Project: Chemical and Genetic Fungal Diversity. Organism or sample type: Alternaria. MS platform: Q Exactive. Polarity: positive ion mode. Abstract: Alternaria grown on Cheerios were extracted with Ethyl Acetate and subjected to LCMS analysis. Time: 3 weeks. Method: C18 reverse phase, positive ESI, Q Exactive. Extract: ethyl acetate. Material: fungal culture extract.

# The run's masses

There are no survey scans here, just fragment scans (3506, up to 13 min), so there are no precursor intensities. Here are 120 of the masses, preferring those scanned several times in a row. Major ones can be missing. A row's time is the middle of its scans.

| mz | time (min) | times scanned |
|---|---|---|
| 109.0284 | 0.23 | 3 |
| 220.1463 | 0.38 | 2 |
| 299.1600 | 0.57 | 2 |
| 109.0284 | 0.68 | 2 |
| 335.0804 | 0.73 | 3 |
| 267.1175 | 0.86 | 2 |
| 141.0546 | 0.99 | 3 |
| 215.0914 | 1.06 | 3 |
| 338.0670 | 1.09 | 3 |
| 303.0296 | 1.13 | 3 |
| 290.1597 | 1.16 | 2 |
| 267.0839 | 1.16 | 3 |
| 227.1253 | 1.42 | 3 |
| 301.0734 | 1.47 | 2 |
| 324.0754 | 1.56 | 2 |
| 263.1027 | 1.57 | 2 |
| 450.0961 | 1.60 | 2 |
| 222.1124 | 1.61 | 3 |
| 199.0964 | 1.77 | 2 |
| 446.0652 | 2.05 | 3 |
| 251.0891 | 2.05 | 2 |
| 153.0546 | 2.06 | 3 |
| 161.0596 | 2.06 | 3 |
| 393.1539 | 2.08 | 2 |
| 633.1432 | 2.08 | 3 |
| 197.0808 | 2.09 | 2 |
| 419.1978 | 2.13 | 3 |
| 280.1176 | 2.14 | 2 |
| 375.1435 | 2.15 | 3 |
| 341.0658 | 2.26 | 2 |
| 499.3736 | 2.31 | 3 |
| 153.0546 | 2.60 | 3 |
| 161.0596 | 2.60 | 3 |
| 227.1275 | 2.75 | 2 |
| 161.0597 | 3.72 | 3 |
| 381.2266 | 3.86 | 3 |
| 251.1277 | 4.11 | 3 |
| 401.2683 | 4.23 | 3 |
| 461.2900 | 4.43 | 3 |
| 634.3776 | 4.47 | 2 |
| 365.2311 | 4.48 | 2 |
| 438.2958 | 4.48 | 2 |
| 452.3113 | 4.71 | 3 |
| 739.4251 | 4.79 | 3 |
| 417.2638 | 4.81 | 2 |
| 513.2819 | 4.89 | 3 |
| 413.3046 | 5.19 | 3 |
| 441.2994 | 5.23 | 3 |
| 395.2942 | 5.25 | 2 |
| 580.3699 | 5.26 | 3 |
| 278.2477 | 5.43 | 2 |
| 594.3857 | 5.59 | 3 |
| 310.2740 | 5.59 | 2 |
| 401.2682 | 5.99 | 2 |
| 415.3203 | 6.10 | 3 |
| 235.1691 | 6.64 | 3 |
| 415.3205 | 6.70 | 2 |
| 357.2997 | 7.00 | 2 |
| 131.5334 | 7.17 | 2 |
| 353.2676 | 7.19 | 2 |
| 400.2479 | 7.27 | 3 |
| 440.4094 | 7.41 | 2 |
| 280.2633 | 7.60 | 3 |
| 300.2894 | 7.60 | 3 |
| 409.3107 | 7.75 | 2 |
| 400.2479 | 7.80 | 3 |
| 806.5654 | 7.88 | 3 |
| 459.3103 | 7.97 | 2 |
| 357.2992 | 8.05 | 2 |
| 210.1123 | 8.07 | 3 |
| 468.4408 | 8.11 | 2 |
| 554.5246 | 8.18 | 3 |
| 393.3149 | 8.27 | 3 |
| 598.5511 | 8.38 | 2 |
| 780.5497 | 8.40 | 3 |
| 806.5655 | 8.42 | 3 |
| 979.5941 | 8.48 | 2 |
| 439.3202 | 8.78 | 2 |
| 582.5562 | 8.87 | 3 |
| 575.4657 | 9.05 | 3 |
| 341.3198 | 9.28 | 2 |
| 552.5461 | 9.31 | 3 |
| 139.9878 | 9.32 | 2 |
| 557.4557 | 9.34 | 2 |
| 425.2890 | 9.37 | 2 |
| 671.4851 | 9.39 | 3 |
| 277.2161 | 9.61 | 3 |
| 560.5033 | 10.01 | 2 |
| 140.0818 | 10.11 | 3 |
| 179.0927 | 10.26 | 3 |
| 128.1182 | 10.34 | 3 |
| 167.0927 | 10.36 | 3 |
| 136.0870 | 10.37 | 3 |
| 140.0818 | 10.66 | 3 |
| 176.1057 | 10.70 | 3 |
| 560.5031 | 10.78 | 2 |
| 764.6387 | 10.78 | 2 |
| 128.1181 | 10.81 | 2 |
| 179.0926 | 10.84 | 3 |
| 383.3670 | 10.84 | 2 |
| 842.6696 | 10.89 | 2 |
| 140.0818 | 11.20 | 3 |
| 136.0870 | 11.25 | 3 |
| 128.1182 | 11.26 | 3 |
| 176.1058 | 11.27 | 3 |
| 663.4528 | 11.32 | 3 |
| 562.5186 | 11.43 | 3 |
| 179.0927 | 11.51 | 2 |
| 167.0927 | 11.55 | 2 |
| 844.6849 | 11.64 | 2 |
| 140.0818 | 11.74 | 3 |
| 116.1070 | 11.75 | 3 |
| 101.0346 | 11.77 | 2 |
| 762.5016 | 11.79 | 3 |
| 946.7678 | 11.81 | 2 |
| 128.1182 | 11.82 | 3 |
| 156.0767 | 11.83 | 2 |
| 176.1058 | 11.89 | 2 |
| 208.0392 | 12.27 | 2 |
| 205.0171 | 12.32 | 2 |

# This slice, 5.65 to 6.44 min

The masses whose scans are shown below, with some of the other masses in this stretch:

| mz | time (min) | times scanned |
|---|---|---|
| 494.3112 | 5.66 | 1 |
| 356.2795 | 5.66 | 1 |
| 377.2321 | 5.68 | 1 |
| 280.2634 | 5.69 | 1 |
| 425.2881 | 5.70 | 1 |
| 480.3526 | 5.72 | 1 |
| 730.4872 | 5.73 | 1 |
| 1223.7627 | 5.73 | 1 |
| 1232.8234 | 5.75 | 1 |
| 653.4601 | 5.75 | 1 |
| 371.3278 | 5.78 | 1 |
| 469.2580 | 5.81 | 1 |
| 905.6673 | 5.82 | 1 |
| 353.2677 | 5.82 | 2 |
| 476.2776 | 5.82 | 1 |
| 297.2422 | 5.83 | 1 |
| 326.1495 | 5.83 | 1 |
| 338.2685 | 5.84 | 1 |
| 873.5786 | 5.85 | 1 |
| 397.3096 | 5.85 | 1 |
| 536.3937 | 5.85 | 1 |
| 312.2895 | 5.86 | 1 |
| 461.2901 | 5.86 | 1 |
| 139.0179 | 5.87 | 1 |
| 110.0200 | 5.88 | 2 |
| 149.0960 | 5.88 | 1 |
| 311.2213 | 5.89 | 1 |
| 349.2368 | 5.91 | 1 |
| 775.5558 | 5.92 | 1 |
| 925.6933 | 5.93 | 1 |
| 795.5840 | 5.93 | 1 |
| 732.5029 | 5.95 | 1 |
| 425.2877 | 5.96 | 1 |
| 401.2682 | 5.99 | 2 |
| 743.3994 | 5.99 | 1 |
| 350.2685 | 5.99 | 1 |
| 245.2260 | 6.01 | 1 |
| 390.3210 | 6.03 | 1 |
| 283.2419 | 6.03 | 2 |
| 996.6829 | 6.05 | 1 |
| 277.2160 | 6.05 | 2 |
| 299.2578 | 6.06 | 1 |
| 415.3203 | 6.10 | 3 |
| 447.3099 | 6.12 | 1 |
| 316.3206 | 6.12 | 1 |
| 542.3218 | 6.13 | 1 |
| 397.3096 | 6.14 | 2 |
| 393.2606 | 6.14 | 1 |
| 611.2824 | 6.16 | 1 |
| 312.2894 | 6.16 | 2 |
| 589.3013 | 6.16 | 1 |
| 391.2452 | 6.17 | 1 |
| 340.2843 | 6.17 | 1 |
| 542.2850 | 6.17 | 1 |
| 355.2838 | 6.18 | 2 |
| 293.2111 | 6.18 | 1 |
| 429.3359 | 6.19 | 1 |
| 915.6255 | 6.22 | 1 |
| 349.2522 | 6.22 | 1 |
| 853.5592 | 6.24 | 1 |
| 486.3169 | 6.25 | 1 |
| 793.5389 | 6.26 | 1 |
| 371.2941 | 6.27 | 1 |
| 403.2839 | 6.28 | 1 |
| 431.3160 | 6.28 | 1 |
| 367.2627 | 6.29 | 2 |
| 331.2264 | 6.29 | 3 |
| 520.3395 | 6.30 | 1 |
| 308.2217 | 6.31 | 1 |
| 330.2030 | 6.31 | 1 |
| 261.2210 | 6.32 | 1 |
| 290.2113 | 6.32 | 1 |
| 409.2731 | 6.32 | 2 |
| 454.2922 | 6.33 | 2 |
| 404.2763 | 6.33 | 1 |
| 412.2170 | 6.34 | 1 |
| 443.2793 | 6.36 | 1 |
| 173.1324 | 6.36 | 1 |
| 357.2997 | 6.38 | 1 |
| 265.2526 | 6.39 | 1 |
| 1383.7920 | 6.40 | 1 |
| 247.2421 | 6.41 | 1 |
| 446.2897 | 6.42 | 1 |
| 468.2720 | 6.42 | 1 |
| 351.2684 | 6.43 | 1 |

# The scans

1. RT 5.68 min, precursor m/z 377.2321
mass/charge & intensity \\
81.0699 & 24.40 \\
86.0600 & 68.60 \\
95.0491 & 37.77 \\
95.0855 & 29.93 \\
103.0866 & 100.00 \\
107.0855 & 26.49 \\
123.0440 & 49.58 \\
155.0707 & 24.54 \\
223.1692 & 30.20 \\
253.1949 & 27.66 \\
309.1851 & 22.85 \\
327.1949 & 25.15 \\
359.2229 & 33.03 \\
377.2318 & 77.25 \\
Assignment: C22H33O5+; most likely C22H32O5 as [M+H]+. No structure assigned. Likely class: Prenol lipids.
Peak assignments: m/z 81.0699 C6H9+ | m/z 95.0491 C6H7O+ | m/z 95.0855 C7H11+ | m/z 107.0855 C8H11+ | m/z 123.0440 C7H7O2+ | m/z 155.0707 C8H11O3+ | m/z 223.1692 C14H23O2+ | m/z 253.1949 C19H25+ | m/z 309.1851 C21H25O2+ | m/z 327.1949 C21H27O3+ | m/z 377.2318 precursor

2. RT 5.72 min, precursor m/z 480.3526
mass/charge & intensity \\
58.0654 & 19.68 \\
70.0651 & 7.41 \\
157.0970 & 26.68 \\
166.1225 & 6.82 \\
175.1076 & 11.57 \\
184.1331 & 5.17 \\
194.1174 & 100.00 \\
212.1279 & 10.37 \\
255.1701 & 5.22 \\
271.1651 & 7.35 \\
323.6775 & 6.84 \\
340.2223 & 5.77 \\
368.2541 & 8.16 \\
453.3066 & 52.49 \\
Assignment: C24H50NO8+; most likely C24H49NO8 as [M+H]+. No structure assigned. A better scan would help confirm this.
Peak assignments: m/z 58.0654 C3H8N+ | m/z 70.0651 C4H8N+ | m/z 166.1225 C10H16NO+ | m/z 184.1331 C10H18NO2+ | m/z 194.1174 C11H16NO2+ | m/z 212.1279 C11H18NO3+

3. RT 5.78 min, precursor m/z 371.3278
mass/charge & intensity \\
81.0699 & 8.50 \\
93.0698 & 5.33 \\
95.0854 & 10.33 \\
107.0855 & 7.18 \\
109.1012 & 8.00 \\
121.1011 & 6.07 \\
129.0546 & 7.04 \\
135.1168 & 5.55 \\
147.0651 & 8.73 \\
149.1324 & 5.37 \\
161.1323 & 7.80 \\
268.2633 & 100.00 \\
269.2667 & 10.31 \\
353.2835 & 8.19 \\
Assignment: Composition C21H43N2O3+; not identified further. A better scan would help confirm this.
Peak assignments: m/z 81.0699 C6H9+ | m/z 93.0698 C7H9+ | m/z 95.0854 C7H11+ | m/z 107.0855 C8H11+ | m/z 109.1012 C8H13+ | m/z 129.0546 C6H9O3+ | m/z 135.1168 C10H15+ | m/z 149.1324 C11H17+ | m/z 161.1323 C12H17+ | m/z 268.2633 C17H34NO+

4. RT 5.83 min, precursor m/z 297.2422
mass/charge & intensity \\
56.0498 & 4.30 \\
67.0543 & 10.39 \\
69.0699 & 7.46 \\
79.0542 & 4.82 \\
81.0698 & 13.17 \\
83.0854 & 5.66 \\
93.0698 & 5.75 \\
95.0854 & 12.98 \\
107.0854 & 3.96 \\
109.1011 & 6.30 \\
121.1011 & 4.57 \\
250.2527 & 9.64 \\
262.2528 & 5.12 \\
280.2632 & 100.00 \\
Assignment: Composition C18H33O3+; not identified further. Some main peaks are unassigned, so the spectrum may be mixed.

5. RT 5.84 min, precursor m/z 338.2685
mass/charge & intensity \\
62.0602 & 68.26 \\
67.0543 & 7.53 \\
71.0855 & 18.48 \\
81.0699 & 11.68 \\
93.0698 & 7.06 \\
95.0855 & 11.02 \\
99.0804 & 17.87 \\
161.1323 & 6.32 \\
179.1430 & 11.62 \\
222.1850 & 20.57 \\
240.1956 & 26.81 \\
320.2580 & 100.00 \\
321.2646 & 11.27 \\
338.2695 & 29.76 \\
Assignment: Likely the lipid NAE 18:3;O (C20H35NO3, [M+H]+).
Peak assignments: m/z 62.0602 C2H8NO+ | m/z 67.0543 C5H7+ | m/z 71.0855 C5H11+ | m/z 81.0699 C6H9+ | m/z 93.0698 C7H9+ | m/z 95.0855 C7H11+ | m/z 99.0804 C6H11O+ | m/z 161.1323 C12H17+ | m/z 179.1430 C12H19O+ | m/z 222.1850 C14H24NO+ | m/z 240.1956 C14H26NO2+ | m/z 320.2580 C20H34NO2+ | m/z 338.2695 precursor

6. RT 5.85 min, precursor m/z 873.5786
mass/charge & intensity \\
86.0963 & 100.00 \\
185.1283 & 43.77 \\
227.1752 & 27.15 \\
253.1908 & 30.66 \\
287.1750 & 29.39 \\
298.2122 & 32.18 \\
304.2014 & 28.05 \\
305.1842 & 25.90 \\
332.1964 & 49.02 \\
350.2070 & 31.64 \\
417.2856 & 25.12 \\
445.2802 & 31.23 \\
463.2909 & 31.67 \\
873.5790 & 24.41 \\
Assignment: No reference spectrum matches. No confident formula. Fragments with one fitting formula: 86.0963 C5H12N+.

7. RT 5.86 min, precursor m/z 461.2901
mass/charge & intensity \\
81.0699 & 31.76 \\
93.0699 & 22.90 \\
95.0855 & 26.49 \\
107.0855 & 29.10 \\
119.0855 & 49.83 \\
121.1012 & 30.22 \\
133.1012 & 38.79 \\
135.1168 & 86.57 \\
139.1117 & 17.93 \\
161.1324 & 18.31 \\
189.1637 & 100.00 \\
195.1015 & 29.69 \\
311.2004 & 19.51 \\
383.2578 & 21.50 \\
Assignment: C27H41O6+; most likely C27H40O6 as [M+H]+. No structure assigned.
Peak assignments: m/z 81.0699 C6H9+ | m/z 93.0699 C7H9+ | m/z 95.0855 C7H11+ | m/z 107.0855 C8H11+ | m/z 119.0855 C9H11+ | m/z 133.1012 C10H13+ | m/z 135.1168 C10H15+ | m/z 139.1117 C9H15O+ | m/z 161.1324 C12H17+ | m/z 189.1637 C14H21+ | m/z 195.1015 C11H15O3+ | m/z 311.2004 C21H27O2+ | m/z 383.2578 C25H35O3+

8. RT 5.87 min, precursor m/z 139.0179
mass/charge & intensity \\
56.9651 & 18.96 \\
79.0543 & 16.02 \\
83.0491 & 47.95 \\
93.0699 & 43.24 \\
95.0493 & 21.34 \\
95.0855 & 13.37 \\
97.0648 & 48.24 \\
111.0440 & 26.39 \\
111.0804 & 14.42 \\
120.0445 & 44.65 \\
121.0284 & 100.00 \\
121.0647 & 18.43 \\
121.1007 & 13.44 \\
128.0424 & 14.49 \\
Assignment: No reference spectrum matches. No confident formula.

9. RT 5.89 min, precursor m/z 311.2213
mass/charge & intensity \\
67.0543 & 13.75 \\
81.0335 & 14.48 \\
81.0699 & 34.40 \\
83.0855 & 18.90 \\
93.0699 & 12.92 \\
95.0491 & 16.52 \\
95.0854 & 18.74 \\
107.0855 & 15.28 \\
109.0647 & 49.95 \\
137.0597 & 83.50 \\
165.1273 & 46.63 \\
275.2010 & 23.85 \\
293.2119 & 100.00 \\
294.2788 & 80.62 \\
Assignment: C18H31O4+; most likely C18H30O4 as [M+H]+. No structure assigned.
Peak assignments: m/z 67.0543 C5H7+ | m/z 81.0335 C5H5O+ | m/z 81.0699 C6H9+ | m/z 83.0855 C6H11+ | m/z 93.0699 C7H9+ | m/z 95.0491 C6H7O+ | m/z 95.0854 C7H11+ | m/z 107.0855 C8H11+ | m/z 109.0647 C7H9O+ | m/z 137.0597 C8H9O2+ | m/z 165.1273 C11H17O+ | m/z 275.2010 C18H27O2+ | m/z 293.2119 C18H29O3+

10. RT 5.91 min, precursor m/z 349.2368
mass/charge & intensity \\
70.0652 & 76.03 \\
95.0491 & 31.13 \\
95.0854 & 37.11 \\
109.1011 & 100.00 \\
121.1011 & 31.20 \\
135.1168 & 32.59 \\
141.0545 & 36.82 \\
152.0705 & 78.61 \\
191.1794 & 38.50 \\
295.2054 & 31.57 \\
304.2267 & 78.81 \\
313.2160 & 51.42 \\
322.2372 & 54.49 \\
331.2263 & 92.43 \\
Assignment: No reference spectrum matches. No confident formula. Mass differences fit H2O to 331.2263, 2 H2O to 313.2160, 3 H2O to 295.2054. Fragments with one fitting formula: 141.0545 C7H9O3+, 135.1168 C10H15+, 109.1011 C8H13+, 95.0854 C7H11+, 95.0491 C6H7O+, 70.0652 C4H8N+.

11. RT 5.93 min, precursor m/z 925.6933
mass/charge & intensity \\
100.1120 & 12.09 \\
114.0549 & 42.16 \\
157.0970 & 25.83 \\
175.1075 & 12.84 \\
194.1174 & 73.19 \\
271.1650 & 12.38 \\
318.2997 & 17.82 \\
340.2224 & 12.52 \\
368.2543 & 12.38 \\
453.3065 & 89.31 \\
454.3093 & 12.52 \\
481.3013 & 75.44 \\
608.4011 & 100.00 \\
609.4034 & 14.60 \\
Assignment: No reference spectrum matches. No confident formula. Fragments with one fitting formula: 157.0970 C7H13N2O2+, 114.0549 C5H8NO2+, 100.1120 C6H14N+.

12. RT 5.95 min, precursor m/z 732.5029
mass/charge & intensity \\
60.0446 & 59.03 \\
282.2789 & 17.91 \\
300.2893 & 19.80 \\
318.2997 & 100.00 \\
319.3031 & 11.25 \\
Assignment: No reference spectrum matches. Candidate ion formulas, none certain: C42H70NO9+, score 0.51. The first would be C42H69NO9 as [M+H]+. Assuming C42H70NO9+: fragments: 318.2997 C18H40NO3+, 300.2893 C18H38NO2+, 282.2789 C18H36NO+, 60.0446 C2H6NO+.

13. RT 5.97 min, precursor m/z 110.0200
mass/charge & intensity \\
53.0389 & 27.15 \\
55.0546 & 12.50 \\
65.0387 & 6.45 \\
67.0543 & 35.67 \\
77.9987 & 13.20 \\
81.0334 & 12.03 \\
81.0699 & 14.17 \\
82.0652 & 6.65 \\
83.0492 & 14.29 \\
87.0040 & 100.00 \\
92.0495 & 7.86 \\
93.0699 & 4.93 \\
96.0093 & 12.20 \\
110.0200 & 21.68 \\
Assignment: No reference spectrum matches. No confident formula. Fragments with one fitting formula: 65.0387 C5H5+.

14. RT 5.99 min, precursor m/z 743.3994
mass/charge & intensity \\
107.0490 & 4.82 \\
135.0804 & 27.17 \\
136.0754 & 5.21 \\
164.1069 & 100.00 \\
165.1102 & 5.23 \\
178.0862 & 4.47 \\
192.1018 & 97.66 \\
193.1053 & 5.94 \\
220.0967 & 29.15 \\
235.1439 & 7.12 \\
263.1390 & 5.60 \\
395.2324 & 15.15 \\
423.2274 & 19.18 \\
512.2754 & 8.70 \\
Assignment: Ion formula probably C42H55N4O8+.
Peak assignments: m/z 107.0490 C7H7O+ | m/z 135.0804 C9H11O+ | m/z 136.0754 C8H10NO+ | m/z 164.1069 C10H14NO+ | m/z 178.0862 C10H12NO2+ | m/z 192.1018 C11H14NO2+ | m/z 220.0967 C12H14NO3+ | m/z 235.1439 C13H19N2O2+ | m/z 263.1390 C14H19N2O3+ | m/z 395.2324 C24H31N2O3+ | m/z 423.2274 C25H31N2O4+ | m/z 512.2754 C28H38N3O6+

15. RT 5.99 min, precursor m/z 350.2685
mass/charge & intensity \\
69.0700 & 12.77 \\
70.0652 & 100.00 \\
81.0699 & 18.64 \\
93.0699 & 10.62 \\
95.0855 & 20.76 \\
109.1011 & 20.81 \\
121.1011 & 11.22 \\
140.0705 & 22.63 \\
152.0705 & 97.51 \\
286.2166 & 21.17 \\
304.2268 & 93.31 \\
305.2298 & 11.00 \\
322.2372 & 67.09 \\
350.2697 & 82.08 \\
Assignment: C21H36NO3+; most likely C21H35NO3 as [M+H]+. No structure assigned.
Peak assignments: m/z 69.0700 C5H9+ | m/z 70.0652 C4H8N+ | m/z 81.0699 C6H9+ | m/z 93.0699 C7H9+ | m/z 95.0855 C7H11+ | m/z 109.1011 C8H13+ | m/z 140.0705 C7H10NO2+ | m/z 152.0705 C8H10NO2+ | m/z 286.2166 C19H28NO+ | m/z 304.2268 C19H30NO2+ | m/z 322.2372 C19H32NO3+ | m/z 350.2697 precursor

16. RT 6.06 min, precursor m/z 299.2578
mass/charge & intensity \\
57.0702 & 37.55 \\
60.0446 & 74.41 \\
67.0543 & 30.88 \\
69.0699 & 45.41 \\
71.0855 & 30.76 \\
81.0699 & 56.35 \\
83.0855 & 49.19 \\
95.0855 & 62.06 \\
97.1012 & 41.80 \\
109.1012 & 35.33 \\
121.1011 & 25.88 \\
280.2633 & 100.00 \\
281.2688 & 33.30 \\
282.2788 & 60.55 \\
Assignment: C18H35O3+; most likely C18H34O3 as [M+H]+. No structure assigned.
Possible structures for C18H34O3 [M+H]+ (probability): FA 18:1+1O, CCCCCCCCC1OC1CCCCCCCC(=O)O 0.08 | not listed 0.92
Peak assignments: m/z 57.0702 C4H9+ | m/z 67.0543 C5H7+ | m/z 69.0699 C5H9+ | m/z 71.0855 C5H11+ | m/z 81.0699 C6H9+ | m/z 83.0855 C6H11+ | m/z 95.0855 C7H11+ | m/z 97.1012 C7H13+ | m/z 109.1012 C8H13+

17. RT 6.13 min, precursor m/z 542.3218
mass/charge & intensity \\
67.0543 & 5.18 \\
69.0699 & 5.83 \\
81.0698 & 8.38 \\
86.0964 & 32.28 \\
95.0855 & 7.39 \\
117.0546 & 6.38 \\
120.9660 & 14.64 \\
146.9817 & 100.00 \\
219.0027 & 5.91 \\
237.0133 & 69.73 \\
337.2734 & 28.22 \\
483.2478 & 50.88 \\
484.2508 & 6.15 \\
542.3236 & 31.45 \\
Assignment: C26H50NNaO7P+; most likely C26H50NO7P as [M+Na]+. No structure assigned. Likely class: Glycerophospholipids.
Peak assignments: m/z 67.0543 C5H7+ | m/z 69.0699 C5H9+ | m/z 81.0698 C6H9+ | m/z 86.0964 C5H12N+ | m/z 95.0855 C7H11+ | m/z 117.0546 C5H9O3+ | m/z 146.9817 C2H5NaO4P+ | m/z 219.0027 C5H9NaO6P+ | m/z 237.0133 C5H11NaO7P+ | m/z 337.2734 C21H37O3+ | m/z 483.2478 C23H41NaO7P+ | m/z 542.3236 precursor

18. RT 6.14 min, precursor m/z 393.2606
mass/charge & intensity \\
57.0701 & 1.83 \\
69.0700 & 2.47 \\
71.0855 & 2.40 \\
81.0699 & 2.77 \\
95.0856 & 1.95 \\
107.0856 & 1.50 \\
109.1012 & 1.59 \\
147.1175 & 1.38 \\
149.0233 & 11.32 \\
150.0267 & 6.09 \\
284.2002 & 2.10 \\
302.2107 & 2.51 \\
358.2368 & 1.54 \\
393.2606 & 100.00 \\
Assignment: C21H38NaO5+; most likely C21H38O5 as [M+Na]+. No structure assigned.

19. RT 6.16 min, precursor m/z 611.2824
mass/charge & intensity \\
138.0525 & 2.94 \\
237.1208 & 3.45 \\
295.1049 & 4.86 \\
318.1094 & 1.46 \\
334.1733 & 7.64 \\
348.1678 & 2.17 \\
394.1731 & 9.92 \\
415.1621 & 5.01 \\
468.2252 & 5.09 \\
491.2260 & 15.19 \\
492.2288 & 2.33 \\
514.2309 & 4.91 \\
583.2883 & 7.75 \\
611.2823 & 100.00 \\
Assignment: Ion formula probably C33H40N4NaO6+.
Possible structures for C33H40N4O6 [M+Na]+ (probability): CC(C)C1NC(=O)C2CCCN2C(=O)C(Cc2ccccc2)NC(=O)C(Cc2ccccc2)OC(=O)C2CCCN2C1=O (in silico) 0.13 | not listed 0.87
Peak assignments: m/z 138.0525 C5H9NNaO2+ | m/z 237.1208 C10H18N2NaO3+ | m/z 295.1049 C15H16N2NaO3+ | m/z 334.1733 C15H25N3NaO4+ | m/z 348.1678 C19H23N3NaO2+ | m/z 394.1731 C20H25N3NaO4+ | m/z 468.2252 C27H31N3NaO3+ | m/z 491.2260 C25H32N4NaO5+ | m/z 514.2309 C28H33N3NaO5+ | m/z 583.2883 C32H40N4NaO5+ | m/z 611.2823 precursor

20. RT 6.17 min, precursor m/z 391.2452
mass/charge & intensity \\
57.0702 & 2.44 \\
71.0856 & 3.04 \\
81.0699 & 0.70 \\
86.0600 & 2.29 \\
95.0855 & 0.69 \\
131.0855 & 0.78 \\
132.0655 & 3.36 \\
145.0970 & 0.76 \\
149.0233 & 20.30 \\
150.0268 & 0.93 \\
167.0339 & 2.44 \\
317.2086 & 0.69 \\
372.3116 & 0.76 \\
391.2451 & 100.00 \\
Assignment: Ion formula probably C21H36NaO5+. A better scan would help confirm this.
Peak assignments: m/z 57.0702 C4H9+ | m/z 71.0856 C5H11+ | m/z 149.0233 C8H5O3+ | m/z 167.0339 C8H7O4+ | m/z 391.2451 precursor

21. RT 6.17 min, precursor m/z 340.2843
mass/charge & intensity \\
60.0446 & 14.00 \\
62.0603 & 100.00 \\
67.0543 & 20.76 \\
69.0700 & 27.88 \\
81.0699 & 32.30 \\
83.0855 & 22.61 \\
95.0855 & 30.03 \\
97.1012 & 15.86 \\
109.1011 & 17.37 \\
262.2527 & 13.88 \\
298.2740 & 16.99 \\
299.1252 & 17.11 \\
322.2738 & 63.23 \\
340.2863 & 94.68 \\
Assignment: Tentatively the lipid NAE 18:2;O (C20H37NO3, [M+H]+).
Peak assignments: m/z 60.0446 C2H6NO+ | m/z 62.0603 C2H8NO+ | m/z 67.0543 C5H7+ | m/z 69.0700 C5H9+ | m/z 81.0699 C6H9+ | m/z 83.0855 C6H11+ | m/z 95.0855 C7H11+ | m/z 97.1012 C7H13+ | m/z 109.1011 C8H13+ | m/z 262.2527 C18H32N+ | m/z 298.2740 C18H36NO2+ | m/z 322.2738 C20H36NO2+ | m/z 340.2863 precursor

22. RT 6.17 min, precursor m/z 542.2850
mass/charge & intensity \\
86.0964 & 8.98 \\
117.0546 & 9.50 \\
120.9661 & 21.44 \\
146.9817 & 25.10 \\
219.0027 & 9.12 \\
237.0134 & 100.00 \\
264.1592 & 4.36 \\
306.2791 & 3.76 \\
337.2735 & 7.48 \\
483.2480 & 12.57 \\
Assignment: Ion formula probably C25H46NNaO8P+.
Peak assignments: m/z 86.0964 C5H12N+ | m/z 117.0546 C5H9O3+ | m/z 146.9817 C2H5NaO4P+ | m/z 219.0027 C5H9NaO6P+ | m/z 237.0134 C5H11NaO7P+ | m/z 264.1592 C15H22NO3+ | m/z 337.2735 C21H37O3+ | m/z 483.2480 C23H41NaO7P+

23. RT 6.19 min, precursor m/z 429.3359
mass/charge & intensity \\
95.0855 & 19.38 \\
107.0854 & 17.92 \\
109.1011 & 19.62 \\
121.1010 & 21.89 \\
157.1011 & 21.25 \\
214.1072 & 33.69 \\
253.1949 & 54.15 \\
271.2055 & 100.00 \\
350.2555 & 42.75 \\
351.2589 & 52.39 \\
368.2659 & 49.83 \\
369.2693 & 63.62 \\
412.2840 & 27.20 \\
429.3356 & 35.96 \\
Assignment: Composition C28H45O3+; not identified further.
Peak assignments: m/z 95.0855 C7H11+ | m/z 107.0854 C8H11+ | m/z 109.1011 C8H13+ | m/z 157.1011 C12H13+ | m/z 253.1949 C19H25+ | m/z 271.2055 C19H27O+ | m/z 429.3356 precursor

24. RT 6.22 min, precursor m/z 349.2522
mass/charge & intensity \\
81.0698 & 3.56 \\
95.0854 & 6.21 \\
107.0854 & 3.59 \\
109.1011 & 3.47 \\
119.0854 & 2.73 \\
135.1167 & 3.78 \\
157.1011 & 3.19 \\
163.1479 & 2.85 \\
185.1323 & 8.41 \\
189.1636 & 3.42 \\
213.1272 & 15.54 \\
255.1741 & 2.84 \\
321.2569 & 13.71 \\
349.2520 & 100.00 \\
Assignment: Composition C25H33O+; not identified further.
Peak assignments: m/z 81.0698 C6H9+ | m/z 95.0854 C7H11+ | m/z 107.0854 C8H11+ | m/z 109.1011 C8H13+ | m/z 119.0854 C9H11+ | m/z 135.1167 C10H15+ | m/z 157.1011 C12H13+ | m/z 163.1479 C12H19+ | m/z 185.1323 C14H17+ | m/z 189.1636 C14H21+ | m/z 213.1272 C15H17O+ | m/z 255.1741 C18H23O+ | m/z 321.2569 C24H33+ | m/z 349.2520 precursor

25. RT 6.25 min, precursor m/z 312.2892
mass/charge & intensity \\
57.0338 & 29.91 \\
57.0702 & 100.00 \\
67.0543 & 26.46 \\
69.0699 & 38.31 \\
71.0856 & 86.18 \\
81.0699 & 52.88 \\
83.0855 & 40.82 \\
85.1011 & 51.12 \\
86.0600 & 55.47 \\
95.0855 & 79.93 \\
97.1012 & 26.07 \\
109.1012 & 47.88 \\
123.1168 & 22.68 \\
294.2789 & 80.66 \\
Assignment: Level 3: related to FA 18:1, with +CH3N (+29.0265 Da). Formula C19H37NO2, [M+H]+. The formula is firmer than the structure.
Peak assignments: m/z 57.0338 C3H5O+ | m/z 57.0702 C4H9+ | m/z 67.0543 C5H7+ | m/z 69.0699 C5H9+ | m/z 71.0856 C5H11+ | m/z 81.0699 C6H9+ | m/z 83.0855 C6H11+ | m/z 85.1011 C6H13+ | m/z 86.0600 C4H8NO+ | m/z 95.0855 C7H11+ | m/z 97.1012 C7H13+ | m/z 109.1012 C8H13+ | m/z 123.1168 C9H15+ | m/z 294.2789 C19H36NO+

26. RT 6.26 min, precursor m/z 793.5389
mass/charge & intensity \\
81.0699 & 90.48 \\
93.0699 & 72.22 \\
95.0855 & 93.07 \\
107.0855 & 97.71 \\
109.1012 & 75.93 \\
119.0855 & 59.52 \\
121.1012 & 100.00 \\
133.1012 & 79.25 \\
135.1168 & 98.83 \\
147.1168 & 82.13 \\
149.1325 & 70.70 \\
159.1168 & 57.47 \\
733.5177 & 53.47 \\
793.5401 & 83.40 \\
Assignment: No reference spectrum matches. No confident formula. Mass differences fit C2H4O2 to 733.5177. Fragments with one fitting formula: 159.1168 C12H15+, 149.1325 C11H17+, 147.1168 C11H15+, 135.1168 C10H15+, 133.1012 C10H13+, 119.0855 C9H11+, 109.1012 C8H13+, 107.0855 C8H11+, 95.0855 C7H11+, 93.0699 C7H9+, 81.0699 C6H9+.

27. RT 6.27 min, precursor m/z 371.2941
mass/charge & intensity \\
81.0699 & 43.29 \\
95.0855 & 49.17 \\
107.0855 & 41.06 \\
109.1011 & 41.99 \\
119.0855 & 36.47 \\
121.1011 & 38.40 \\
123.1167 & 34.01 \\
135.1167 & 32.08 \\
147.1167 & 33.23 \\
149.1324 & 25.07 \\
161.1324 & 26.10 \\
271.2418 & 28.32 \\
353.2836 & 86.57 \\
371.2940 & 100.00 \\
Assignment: Composition C25H39O2+; not identified further.
Peak assignments: m/z 81.0699 C6H9+ | m/z 95.0855 C7H11+ | m/z 107.0855 C8H11+ | m/z 109.1011 C8H13+ | m/z 119.0855 C9H11+ | m/z 123.1167 C9H15+ | m/z 135.1167 C10H15+ | m/z 147.1167 C11H15+ | m/z 149.1324 C11H17+ | m/z 161.1324 C12H17+ | m/z 271.2418 C20H31+ | m/z 353.2836 C25H37O+ | m/z 371.2940 precursor

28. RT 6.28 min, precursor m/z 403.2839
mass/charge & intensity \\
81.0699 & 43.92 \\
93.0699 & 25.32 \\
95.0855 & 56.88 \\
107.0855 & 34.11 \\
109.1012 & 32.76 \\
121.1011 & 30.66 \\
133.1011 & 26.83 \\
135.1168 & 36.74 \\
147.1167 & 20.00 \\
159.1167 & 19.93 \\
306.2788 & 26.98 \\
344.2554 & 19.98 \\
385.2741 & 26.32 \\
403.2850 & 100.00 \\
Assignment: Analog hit: Asiatic Acid | CC1CCC2(C(=O)O)CCC3(C)C(=CCC4C5(C)CC(O)C(O)C(C)(CO)C5CCC43C)C2C1C | [M+H-H2O]+ | delta -68.0626 | -C5H8. That gives C25H39O4+. The formula is firmer than the structure.
Peak assignments: m/z 81.0699 C6H9+ | m/z 93.0699 C7H9+ | m/z 95.0855 C7H11+ | m/z 107.0855 C8H11+ | m/z 109.1012 C8H13+ | m/z 133.1011 C10H13+ | m/z 135.1168 C10H15+ | m/z 147.1167 C11H15+ | m/z 159.1167 C12H15+ | m/z 385.2741 C25H37O3+ | m/z 403.2850 precursor

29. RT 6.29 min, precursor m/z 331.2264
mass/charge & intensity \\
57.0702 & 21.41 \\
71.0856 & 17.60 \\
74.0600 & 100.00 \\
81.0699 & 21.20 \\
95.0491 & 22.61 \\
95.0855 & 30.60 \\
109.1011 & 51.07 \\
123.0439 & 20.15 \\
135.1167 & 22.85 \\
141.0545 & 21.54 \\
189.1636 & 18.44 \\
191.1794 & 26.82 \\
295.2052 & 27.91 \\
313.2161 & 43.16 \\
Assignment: Composition C21H31O3+; not identified further. Likely class: Prenol lipids.
Peak assignments: m/z 57.0702 C4H9+ | m/z 71.0856 C5H11+ | m/z 81.0699 C6H9+ | m/z 95.0491 C6H7O+ | m/z 95.0855 C7H11+ | m/z 109.1011 C8H13+ | m/z 123.0439 C7H7O2+ | m/z 135.1167 C10H15+ | m/z 141.0545 C7H9O3+ | m/z 189.1636 C14H21+ | m/z 191.1794 C14H23+ | m/z 295.2052 C21H27O+ | m/z 313.2161 C21H29O2+

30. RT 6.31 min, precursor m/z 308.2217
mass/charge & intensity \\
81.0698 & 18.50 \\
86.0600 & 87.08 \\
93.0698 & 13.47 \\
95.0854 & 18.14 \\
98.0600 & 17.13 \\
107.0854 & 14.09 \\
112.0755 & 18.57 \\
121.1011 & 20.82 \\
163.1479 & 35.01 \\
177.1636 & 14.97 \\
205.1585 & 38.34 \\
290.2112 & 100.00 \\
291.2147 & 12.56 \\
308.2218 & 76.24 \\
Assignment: Composition C18H30NO3+; not identified further.
Peak assignments: m/z 81.0698 C6H9+ | m/z 86.0600 C4H8NO+ | m/z 93.0698 C7H9+ | m/z 95.0854 C7H11+ | m/z 98.0600 C5H8NO+ | m/z 107.0854 C8H11+ | m/z 112.0755 C6H10NO+ | m/z 163.1479 C12H19+ | m/z 177.1636 C13H21+ | m/z 205.1585 C14H21O+ | m/z 290.2112 C18H28NO2+ | m/z 308.2218 precursor

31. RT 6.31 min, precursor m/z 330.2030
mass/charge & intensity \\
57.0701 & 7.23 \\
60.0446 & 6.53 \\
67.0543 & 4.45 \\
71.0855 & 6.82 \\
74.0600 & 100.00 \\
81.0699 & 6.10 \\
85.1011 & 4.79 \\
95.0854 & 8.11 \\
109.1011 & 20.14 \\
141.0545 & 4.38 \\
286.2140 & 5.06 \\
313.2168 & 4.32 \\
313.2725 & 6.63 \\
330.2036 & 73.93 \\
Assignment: Ion formula probably C18H29NNaO3+. This ion alone may not settle the call.
Peak assignments: m/z 57.0701 C4H9+ | m/z 60.0446 C2H6NO+ | m/z 67.0543 C5H7+ | m/z 71.0855 C5H11+ | m/z 74.0600 C3H8NO+ | m/z 81.0699 C6H9+ | m/z 85.1011 C6H13+ | m/z 95.0854 C7H11+ | m/z 109.1011 C8H13+ | m/z 141.0545 C7H9O3+ | m/z 286.2140 C17H29NNaO+ | m/z 330.2036 precursor

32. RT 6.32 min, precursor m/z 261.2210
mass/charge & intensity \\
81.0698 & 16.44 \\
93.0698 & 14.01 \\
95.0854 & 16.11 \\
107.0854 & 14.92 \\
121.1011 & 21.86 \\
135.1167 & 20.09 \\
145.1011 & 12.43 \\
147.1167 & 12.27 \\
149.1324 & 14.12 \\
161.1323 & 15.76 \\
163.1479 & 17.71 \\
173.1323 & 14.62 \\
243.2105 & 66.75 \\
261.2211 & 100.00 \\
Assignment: Composition C18H29O+; not identified further.
Peak assignments: m/z 81.0698 C6H9+ | m/z 93.0698 C7H9+ | m/z 95.0854 C7H11+ | m/z 107.0854 C8H11+ | m/z 135.1167 C10H15+ | m/z 145.1011 C11H13+ | m/z 147.1167 C11H15+ | m/z 149.1324 C11H17+ | m/z 161.1323 C12H17+ | m/z 163.1479 C12H19+ | m/z 173.1323 C13H17+ | m/z 243.2105 C18H27+ | m/z 261.2211 precursor

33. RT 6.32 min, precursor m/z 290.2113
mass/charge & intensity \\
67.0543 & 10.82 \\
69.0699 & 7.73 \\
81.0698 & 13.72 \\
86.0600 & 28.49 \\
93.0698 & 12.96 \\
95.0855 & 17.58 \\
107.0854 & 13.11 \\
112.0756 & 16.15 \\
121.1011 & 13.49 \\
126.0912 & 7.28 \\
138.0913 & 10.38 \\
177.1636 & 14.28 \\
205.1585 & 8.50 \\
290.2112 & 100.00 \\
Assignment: Composition C18H28NO2+; not identified further.
Peak assignments: m/z 67.0543 C5H7+ | m/z 69.0699 C5H9+ | m/z 81.0698 C6H9+ | m/z 86.0600 C4H8NO+ | m/z 93.0698 C7H9+ | m/z 95.0855 C7H11+ | m/z 107.0854 C8H11+ | m/z 112.0756 C6H10NO+ | m/z 126.0912 C7H12NO+ | m/z 138.0913 C8H12NO+ | m/z 177.1636 C13H21+ | m/z 205.1585 C14H21O+ | m/z 290.2112 precursor

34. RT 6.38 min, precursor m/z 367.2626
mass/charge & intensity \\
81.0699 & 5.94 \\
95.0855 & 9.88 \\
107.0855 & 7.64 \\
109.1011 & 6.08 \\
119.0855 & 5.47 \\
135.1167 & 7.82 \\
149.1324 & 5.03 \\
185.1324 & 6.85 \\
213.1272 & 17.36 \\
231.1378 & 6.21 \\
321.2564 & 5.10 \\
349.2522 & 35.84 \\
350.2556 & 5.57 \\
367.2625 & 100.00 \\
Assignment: Composition C25H35O2+; not identified further. Likely class: Prenol lipids.
Peak assignments: m/z 81.0699 C6H9+ | m/z 95.0855 C7H11+ | m/z 107.0855 C8H11+ | m/z 109.1011 C8H13+ | m/z 119.0855 C9H11+ | m/z 135.1167 C10H15+ | m/z 149.1324 C11H17+ | m/z 185.1324 C14H17+ | m/z 213.1272 C15H17O+ | m/z 231.1378 C15H19O2+ | m/z 349.2522 C25H33O+ | m/z 367.2625 precursor

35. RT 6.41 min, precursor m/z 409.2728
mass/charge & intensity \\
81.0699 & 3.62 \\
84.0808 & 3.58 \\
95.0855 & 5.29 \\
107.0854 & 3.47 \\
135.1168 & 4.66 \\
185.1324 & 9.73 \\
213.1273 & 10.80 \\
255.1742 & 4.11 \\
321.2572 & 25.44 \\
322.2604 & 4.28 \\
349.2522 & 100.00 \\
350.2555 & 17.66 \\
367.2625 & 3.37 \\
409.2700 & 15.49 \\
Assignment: Composition C27H37O3+; not identified further.
Peak assignments: m/z 95.0855 C7H11+ | m/z 135.1168 C10H15+ | m/z 185.1324 C14H17+ | m/z 213.1273 C15H17O+ | m/z 255.1742 C18H23O+ | m/z 321.2572 C24H33+ | m/z 349.2522 C25H33O+ | m/z 409.2700 precursor

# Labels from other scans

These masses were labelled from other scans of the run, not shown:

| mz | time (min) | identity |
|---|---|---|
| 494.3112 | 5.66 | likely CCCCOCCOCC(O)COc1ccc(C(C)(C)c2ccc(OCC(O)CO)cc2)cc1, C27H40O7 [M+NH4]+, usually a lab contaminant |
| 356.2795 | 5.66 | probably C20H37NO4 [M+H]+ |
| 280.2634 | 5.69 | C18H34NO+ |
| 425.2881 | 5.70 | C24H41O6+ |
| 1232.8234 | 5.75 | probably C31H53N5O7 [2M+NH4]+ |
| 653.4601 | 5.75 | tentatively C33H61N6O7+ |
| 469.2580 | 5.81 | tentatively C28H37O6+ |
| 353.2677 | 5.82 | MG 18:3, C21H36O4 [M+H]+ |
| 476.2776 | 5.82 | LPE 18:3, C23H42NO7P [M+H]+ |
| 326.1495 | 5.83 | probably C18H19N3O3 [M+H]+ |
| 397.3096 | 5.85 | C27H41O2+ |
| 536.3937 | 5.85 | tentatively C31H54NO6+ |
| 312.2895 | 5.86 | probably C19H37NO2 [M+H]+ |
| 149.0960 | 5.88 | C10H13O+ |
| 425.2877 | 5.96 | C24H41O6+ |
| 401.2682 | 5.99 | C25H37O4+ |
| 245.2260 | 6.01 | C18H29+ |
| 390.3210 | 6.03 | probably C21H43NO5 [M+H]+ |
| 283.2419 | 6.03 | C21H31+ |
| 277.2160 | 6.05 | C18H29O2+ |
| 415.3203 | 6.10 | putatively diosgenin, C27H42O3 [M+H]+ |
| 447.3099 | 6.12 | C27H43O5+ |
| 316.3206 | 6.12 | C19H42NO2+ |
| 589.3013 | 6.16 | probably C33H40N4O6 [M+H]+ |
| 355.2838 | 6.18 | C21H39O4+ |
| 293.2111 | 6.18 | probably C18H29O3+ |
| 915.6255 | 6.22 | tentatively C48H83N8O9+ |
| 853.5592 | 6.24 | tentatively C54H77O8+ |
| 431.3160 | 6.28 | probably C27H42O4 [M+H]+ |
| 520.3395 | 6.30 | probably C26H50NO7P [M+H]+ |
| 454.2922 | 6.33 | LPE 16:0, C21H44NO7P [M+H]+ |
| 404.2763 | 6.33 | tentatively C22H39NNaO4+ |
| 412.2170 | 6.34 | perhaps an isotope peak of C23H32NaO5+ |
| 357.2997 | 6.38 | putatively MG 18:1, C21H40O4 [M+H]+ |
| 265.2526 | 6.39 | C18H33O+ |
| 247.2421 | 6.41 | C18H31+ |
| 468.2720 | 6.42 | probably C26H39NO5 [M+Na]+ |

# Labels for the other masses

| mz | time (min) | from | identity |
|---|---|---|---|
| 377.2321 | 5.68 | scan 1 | probably C22H32O5 [M+H]+ |
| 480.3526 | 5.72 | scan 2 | probably C24H49NO8 [M+H]+ |
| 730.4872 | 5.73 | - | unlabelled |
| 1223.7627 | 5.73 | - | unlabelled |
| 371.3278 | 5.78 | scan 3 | probably C21H43N2O3+ |
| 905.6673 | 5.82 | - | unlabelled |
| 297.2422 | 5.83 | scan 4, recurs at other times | probably C18H33O3+ (the spectrum may be mixed) (perhaps background, or a peak's tail) |
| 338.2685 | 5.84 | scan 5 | likely NAE 18:3;O, C20H35NO3 [M+H]+ |
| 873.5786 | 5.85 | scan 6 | unlabelled |
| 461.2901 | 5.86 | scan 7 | probably C27H40O6 [M+H]+ |
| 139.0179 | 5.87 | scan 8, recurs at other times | unlabelled (perhaps background, or a peak's tail) |
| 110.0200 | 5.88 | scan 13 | unlabelled |
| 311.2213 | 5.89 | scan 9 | probably C18H30O4 [M+H]+ |
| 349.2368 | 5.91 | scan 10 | unlabelled |
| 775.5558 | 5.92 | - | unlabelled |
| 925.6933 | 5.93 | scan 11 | unlabelled |
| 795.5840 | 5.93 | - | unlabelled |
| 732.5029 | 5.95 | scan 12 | unlabelled |
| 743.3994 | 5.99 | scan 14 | tentatively C42H55N4O8+ |
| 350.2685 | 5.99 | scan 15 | probably C21H35NO3 [M+H]+ |
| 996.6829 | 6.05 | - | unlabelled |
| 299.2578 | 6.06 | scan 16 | probably C18H34O3 [M+H]+ |
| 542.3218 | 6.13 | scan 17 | probably C26H50NO7P [M+Na]+ |
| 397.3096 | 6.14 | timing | probably [M+H-H2O]+ of the molecule that gives 415.3203 (putatively diosgenin) |
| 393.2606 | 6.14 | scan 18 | probably C21H38O5 [M+Na]+ |
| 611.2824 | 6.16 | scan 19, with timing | probably [M+Na]+ of the molecule that gives 589.3013 (C33H40N4O6) |
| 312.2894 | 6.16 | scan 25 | probably C19H37NO2 [M+H]+ |
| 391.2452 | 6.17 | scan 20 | tentatively C21H36NaO5+ |
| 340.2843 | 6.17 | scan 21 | tentatively NAE 18:2;O, C20H37NO3 [M+H]+ |
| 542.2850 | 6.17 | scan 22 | tentatively C25H46NNaO8P+ |
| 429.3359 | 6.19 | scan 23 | C28H45O3+ |
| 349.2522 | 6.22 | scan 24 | C25H33O+ |
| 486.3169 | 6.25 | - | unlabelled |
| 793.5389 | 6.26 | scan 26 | unlabelled |
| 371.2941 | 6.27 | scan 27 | C25H39O2+ |
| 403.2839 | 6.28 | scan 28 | C25H39O4+ |
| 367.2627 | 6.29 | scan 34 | C25H35O2+ |
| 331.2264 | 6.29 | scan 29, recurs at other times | C21H31O3+ (perhaps background, or a peak's tail) |
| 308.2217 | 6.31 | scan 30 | C18H30NO3+ |
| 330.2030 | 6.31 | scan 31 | tentatively C18H29NNaO3+ |
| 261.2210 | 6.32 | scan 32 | C18H29O+ |
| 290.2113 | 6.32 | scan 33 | C18H28NO2+ |
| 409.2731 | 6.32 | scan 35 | C27H37O3+ |
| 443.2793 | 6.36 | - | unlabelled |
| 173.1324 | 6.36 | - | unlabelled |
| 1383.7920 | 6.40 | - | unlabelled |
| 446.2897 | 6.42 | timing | probably [M+H]+ of the molecule that gives 468.2720 (C26H39NO5) |
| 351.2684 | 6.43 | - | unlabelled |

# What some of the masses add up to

- At 6.10 min, 2 masses probably come from one molecule, putatively diosgenin (C27H42O3): 415.3203 [M+H]+ and 397.3096 [M+H-H2O]+.
- At 6.16 min, 2 masses probably come from one molecule, C33H40N4O6: 589.3013 [M+H]+ and 611.2824 [M+Na]+.
- At 6.42 min, 2 masses probably come from one molecule, C26H39NO5: 468.2720 [M+Na]+ and 446.2897 [M+H]+.